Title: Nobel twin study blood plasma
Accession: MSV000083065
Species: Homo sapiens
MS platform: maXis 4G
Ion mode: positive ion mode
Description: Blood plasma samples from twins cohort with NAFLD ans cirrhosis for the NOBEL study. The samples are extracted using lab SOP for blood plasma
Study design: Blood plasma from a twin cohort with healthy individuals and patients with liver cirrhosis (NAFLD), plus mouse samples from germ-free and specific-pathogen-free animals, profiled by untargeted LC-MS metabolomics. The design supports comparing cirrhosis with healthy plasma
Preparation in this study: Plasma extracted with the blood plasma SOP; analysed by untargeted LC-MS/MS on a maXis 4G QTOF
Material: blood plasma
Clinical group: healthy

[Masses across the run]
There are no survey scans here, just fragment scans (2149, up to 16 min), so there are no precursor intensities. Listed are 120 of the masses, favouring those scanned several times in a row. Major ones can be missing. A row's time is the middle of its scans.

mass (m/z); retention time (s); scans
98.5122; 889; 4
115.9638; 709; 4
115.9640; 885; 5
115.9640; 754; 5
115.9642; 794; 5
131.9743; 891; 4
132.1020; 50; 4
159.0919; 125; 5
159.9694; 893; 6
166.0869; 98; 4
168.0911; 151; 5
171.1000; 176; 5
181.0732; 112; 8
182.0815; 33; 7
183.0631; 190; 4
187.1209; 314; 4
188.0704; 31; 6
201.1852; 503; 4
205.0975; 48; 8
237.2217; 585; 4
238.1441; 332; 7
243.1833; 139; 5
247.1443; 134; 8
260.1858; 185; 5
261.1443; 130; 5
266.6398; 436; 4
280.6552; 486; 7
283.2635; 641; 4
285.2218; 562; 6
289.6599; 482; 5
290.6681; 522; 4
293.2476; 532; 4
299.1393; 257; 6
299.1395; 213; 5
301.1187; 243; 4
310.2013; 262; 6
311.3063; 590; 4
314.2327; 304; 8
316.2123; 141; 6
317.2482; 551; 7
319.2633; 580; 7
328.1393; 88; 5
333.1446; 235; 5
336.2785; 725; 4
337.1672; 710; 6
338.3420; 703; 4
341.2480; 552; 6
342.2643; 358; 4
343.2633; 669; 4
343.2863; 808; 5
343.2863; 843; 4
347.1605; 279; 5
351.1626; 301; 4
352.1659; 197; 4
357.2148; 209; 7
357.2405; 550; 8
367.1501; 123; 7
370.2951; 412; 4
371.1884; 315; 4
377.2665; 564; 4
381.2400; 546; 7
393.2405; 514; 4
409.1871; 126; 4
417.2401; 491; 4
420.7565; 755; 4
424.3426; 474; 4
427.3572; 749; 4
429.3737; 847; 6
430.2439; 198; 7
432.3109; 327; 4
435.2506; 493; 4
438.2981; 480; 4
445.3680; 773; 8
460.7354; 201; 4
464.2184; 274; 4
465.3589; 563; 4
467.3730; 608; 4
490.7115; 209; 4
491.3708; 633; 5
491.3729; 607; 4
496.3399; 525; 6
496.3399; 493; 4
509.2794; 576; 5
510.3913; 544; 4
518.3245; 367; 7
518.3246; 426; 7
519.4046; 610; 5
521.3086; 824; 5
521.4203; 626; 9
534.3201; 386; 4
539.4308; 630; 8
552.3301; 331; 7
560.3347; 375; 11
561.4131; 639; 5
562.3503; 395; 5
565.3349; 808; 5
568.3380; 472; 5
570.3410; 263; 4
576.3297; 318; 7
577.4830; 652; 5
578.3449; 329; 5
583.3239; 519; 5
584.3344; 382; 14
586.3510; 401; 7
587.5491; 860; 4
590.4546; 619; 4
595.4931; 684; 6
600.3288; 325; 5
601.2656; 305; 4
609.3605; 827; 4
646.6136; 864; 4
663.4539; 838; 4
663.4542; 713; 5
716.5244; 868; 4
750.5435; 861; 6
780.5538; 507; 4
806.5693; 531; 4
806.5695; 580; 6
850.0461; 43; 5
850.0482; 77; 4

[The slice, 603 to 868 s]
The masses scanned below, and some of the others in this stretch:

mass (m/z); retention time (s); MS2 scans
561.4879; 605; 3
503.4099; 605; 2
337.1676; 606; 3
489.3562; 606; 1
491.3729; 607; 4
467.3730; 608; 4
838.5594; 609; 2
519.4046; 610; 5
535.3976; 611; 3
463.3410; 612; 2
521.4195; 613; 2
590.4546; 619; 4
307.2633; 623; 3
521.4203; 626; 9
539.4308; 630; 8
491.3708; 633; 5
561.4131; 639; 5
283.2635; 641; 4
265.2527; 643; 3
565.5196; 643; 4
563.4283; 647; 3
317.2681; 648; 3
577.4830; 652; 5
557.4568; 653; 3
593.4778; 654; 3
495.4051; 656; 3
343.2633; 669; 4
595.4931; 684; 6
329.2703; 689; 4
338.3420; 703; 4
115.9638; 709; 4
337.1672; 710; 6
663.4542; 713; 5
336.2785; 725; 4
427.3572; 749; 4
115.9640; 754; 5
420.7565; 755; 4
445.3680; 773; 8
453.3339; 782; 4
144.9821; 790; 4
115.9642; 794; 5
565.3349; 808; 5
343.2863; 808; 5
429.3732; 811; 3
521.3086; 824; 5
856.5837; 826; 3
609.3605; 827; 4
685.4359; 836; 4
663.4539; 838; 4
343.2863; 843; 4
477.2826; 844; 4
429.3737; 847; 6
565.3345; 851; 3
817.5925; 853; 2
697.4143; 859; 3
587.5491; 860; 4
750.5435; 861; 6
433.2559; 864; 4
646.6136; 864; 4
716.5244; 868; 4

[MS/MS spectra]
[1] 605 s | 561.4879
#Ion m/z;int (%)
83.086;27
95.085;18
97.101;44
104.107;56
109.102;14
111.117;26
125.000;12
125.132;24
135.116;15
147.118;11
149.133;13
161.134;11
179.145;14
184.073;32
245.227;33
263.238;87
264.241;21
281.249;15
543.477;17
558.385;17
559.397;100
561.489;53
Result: Precursor loses H2O to 543.477. Low-mass fragments fit 149.133 C11H17+, 111.117 C8H15+, 104.107 C5H14NO+, 97.101 C7H13+, 83.086 C6H11+. Often a marker: 104.107 (choline); isomers are possible.

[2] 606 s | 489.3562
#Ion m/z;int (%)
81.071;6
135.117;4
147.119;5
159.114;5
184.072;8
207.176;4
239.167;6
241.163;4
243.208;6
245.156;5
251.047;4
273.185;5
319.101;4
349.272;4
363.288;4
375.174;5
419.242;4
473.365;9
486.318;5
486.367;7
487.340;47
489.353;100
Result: Tentative composition C28H50NaO5+. This scan alone may not settle the call.

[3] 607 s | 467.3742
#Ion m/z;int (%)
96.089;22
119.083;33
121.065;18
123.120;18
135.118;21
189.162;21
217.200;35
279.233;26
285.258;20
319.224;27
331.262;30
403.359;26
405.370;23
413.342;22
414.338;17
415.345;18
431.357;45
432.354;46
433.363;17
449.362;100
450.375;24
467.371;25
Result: Tentative composition C28H51O5+. This scan alone may not settle the call.

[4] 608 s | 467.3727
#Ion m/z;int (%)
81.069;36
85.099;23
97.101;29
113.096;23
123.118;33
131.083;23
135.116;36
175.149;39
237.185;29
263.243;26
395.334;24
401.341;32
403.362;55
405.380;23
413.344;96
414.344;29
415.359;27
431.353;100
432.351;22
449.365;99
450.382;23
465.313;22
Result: Tentative composition C28H51O5+.

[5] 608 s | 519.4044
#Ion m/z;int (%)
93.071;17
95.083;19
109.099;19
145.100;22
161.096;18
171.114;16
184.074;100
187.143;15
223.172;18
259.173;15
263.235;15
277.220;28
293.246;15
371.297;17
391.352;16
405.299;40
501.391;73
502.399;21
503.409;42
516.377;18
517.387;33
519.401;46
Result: No annotation.

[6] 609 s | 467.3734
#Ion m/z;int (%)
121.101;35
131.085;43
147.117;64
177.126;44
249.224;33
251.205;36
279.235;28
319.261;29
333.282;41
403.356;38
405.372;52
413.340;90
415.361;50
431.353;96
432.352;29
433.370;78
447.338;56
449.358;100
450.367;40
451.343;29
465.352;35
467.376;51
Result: Precursor loses CH2O2 + H2O to 403.356. Low-mass fragments fit 147.117 C11H15+, 131.085 C10H11+, 121.101 C9H13+.

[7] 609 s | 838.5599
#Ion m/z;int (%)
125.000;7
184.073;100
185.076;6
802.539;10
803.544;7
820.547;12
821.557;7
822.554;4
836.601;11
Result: Ion C46H81NO10P+, likely [M+H]+ of C46H80NO10P; structure open. Likely class: Glycerophospholipids.
Assigned peaks:
  125.000 = C2H6O4P+
  184.073 = C5H15NO4P+
  802.539 = C46H77NO8P+ (2 H2O lost)
  820.547 = C46H79NO9P+ (H2O lost)

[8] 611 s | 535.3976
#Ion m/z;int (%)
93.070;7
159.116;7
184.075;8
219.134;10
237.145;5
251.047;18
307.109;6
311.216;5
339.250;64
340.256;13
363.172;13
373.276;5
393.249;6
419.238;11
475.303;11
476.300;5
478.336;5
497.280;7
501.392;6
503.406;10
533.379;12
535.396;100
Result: Tentative composition C30H56NaO6+. This scan alone may not settle the call.

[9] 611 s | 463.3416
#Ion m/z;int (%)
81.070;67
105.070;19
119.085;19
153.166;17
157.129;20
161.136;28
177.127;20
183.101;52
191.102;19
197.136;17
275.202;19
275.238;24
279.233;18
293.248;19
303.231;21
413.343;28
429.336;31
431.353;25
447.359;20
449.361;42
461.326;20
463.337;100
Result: Low-mass fragments fit 105.070 C8H9+, 81.070 C6H9+.

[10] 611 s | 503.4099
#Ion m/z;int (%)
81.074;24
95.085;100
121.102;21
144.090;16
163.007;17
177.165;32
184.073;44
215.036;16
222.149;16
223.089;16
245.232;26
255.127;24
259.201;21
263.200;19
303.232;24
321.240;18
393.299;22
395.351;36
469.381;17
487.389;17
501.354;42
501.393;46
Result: Low-mass fragments fit 95.085 C7H11+.

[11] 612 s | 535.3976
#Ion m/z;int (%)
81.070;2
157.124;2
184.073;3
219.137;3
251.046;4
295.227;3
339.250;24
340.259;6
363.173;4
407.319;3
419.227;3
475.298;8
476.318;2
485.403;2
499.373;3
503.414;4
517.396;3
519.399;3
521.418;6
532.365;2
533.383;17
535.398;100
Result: Tentative composition C30H56NaO6+. This scan alone may not settle the call.

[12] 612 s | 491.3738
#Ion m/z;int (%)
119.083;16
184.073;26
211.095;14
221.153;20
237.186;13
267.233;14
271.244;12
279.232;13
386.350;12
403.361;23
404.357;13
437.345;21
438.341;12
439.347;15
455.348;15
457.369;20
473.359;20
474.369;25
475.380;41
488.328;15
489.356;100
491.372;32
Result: Ion formula C30H51O5+; adduct and structure open.

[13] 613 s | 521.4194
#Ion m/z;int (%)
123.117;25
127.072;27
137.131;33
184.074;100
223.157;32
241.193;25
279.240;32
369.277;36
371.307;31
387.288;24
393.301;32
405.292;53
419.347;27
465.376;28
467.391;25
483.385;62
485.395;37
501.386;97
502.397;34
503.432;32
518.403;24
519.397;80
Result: Low-mass fragments fit 123.117 C9H15+.

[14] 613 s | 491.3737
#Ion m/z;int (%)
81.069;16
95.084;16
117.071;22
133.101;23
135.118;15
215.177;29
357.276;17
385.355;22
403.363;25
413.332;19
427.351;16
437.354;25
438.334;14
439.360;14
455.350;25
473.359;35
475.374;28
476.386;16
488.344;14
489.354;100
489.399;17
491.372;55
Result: Tentative composition C30H51O5+.

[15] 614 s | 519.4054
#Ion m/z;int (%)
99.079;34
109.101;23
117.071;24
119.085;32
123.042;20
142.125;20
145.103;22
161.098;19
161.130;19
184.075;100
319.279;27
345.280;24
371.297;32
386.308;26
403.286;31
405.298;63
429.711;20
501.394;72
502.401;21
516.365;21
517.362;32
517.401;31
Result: No annotation.

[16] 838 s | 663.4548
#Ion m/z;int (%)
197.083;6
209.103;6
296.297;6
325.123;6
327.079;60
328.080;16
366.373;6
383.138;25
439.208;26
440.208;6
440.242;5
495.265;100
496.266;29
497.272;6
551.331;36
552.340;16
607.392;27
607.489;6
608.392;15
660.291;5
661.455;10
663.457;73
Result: Ion C42H64O4P+, likely [M+H]+ of C42H63O4P; structure open.
Assigned peaks:
  327.079 = C18H16O4P+
  495.265 = C30H40O4P+
  607.392 = C38H56O4P+ (C4H8 lost)
  663.457 = C42H64O4P+ precursor
Ranked candidates for C42H63O4P [M+H]+:
  Tris(2,4-di-tert-butylphenyl)phosphate, CC(C)(C)c1ccc(OP(=O)(Oc2ccc(C(C)(C)C)cc2C(C)(C)C)Oc2ccc(C(C)(C)C)cc2C(C)(C)C)c(C(C)(C)C)c1 0.34
  none of these 0.66

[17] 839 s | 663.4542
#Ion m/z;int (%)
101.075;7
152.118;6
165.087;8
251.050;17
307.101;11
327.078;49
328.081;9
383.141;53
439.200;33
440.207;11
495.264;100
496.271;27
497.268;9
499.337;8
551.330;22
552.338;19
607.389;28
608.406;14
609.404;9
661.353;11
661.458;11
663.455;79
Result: Ion formula C42H64O4P+; adduct and structure open.

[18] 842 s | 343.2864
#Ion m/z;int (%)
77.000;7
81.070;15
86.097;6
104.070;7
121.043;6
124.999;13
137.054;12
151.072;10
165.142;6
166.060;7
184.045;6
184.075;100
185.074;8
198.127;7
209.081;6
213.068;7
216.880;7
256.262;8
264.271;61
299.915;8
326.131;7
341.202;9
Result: Low-mass fragments fit 86.097 C5H12N+, 81.070 C6H9+.

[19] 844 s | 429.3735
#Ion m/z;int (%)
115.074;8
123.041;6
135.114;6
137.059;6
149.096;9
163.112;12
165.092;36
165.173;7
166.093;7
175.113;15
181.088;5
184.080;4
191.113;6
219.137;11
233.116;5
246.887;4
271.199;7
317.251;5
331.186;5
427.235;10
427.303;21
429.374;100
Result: Ion formula C29H49O2+; adduct and structure open. This scan alone may not settle the call.

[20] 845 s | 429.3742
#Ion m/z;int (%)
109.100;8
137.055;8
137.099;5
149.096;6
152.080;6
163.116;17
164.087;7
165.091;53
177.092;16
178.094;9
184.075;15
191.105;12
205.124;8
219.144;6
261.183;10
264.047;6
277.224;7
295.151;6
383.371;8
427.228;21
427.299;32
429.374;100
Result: Ion formula C29H49O2+; adduct and structure open. This scan alone may not settle the call.

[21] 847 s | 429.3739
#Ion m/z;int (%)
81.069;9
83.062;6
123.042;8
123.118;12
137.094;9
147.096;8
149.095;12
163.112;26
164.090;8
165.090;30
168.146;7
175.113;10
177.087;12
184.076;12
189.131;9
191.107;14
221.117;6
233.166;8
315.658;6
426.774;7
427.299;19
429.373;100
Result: Low-mass fragments fit 163.112 C11H15O+.

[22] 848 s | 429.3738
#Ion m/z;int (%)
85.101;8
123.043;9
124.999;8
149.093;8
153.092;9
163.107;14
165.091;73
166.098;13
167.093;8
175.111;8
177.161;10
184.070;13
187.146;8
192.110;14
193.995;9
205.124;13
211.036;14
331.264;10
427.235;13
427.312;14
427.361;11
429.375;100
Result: Tentative composition C29H49O2+. This scan alone may not settle the call.

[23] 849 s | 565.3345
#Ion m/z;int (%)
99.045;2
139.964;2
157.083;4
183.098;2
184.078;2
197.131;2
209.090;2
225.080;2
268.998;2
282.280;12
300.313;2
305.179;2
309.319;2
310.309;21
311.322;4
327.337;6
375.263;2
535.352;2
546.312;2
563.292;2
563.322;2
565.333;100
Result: Low-mass fragments fit 99.045 C5H7O2+.

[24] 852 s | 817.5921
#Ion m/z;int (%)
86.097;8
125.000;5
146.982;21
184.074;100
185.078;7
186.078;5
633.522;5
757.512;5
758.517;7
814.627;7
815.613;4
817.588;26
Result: A weak lead: PC O-40:8, C48H82NO7P, [M+H]+. What was isolated is the M+1 isotope of that ion.

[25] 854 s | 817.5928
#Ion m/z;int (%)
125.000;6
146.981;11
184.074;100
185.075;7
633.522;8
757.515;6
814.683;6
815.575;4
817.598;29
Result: A weak lead: PC O-40:8, C48H82NO7P, [M+H]+. What was isolated is the M+1 isotope of that ion.

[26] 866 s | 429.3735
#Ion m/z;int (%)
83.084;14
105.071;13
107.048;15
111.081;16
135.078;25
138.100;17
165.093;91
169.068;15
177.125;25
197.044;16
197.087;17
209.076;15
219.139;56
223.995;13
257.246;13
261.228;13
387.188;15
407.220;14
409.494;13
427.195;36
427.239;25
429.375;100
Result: Tentative composition C29H49O2+. This scan alone may not settle the call. Some main peaks are unassigned, so the spectrum may be mixed.

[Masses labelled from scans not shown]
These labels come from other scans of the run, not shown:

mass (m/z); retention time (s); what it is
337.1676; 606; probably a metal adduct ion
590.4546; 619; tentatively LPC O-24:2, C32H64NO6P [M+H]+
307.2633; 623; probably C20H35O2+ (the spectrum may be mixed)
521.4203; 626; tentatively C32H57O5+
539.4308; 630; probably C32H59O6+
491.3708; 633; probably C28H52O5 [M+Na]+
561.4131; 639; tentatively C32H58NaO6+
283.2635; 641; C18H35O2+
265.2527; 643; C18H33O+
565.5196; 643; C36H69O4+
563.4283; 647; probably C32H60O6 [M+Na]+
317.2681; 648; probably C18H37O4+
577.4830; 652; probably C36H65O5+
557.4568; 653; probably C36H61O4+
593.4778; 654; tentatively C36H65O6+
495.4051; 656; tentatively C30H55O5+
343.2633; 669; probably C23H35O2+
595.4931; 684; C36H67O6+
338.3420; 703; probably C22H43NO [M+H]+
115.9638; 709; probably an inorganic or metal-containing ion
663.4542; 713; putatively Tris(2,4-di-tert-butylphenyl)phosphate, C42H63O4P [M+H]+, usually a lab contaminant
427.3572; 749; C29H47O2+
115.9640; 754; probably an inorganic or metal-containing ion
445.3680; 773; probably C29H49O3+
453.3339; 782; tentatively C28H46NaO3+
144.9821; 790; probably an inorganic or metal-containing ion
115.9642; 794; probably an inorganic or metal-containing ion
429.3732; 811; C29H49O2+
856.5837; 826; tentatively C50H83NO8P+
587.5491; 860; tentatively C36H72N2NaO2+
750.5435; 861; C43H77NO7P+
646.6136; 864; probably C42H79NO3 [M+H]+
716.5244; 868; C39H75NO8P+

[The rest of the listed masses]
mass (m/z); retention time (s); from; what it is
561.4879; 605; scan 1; unknown
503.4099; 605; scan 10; unknown
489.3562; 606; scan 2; tentatively C28H50NaO5+
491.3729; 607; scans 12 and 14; probably C30H51O5+
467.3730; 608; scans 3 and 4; tentatively C28H51O5+
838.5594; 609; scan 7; probably C46H80NO10P [M+H]+
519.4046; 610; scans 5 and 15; unknown
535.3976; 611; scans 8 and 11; tentatively C30H56NaO6+
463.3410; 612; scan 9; unknown
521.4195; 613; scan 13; unknown
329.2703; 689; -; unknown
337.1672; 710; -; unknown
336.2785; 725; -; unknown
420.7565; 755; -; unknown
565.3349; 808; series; probably a PEG-type polymer or detergent, in a series with steps of C2H4O
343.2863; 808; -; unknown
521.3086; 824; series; probably a PEG-type polymer or detergent, in a series with steps of C2H4O
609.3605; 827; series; probably a PEG-type polymer or detergent, in a series with steps of C2H4O
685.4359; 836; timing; probably [M+Na]+ of the molecule that gives 663.4539 (C42H63O4P)
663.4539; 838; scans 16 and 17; probably C42H63O4P [M+H]+
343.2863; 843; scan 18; unknown
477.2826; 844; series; probably a PEG-type polymer or detergent, in a series with steps of C2H4O
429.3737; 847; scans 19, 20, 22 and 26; probably C29H49O2+
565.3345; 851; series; probably a PEG-type polymer or detergent, in a series with steps of C2H4O
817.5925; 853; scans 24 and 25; perhaps an isotope peak of C48H83NO7P+
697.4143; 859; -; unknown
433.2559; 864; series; probably a PEG-type polymer or detergent, in a series with steps of C2H4O

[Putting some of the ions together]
- At 838 s, 2 masses probably come from one molecule, C42H63O4P: 663.4539 [M+H]+ and 685.4359 [M+Na]+.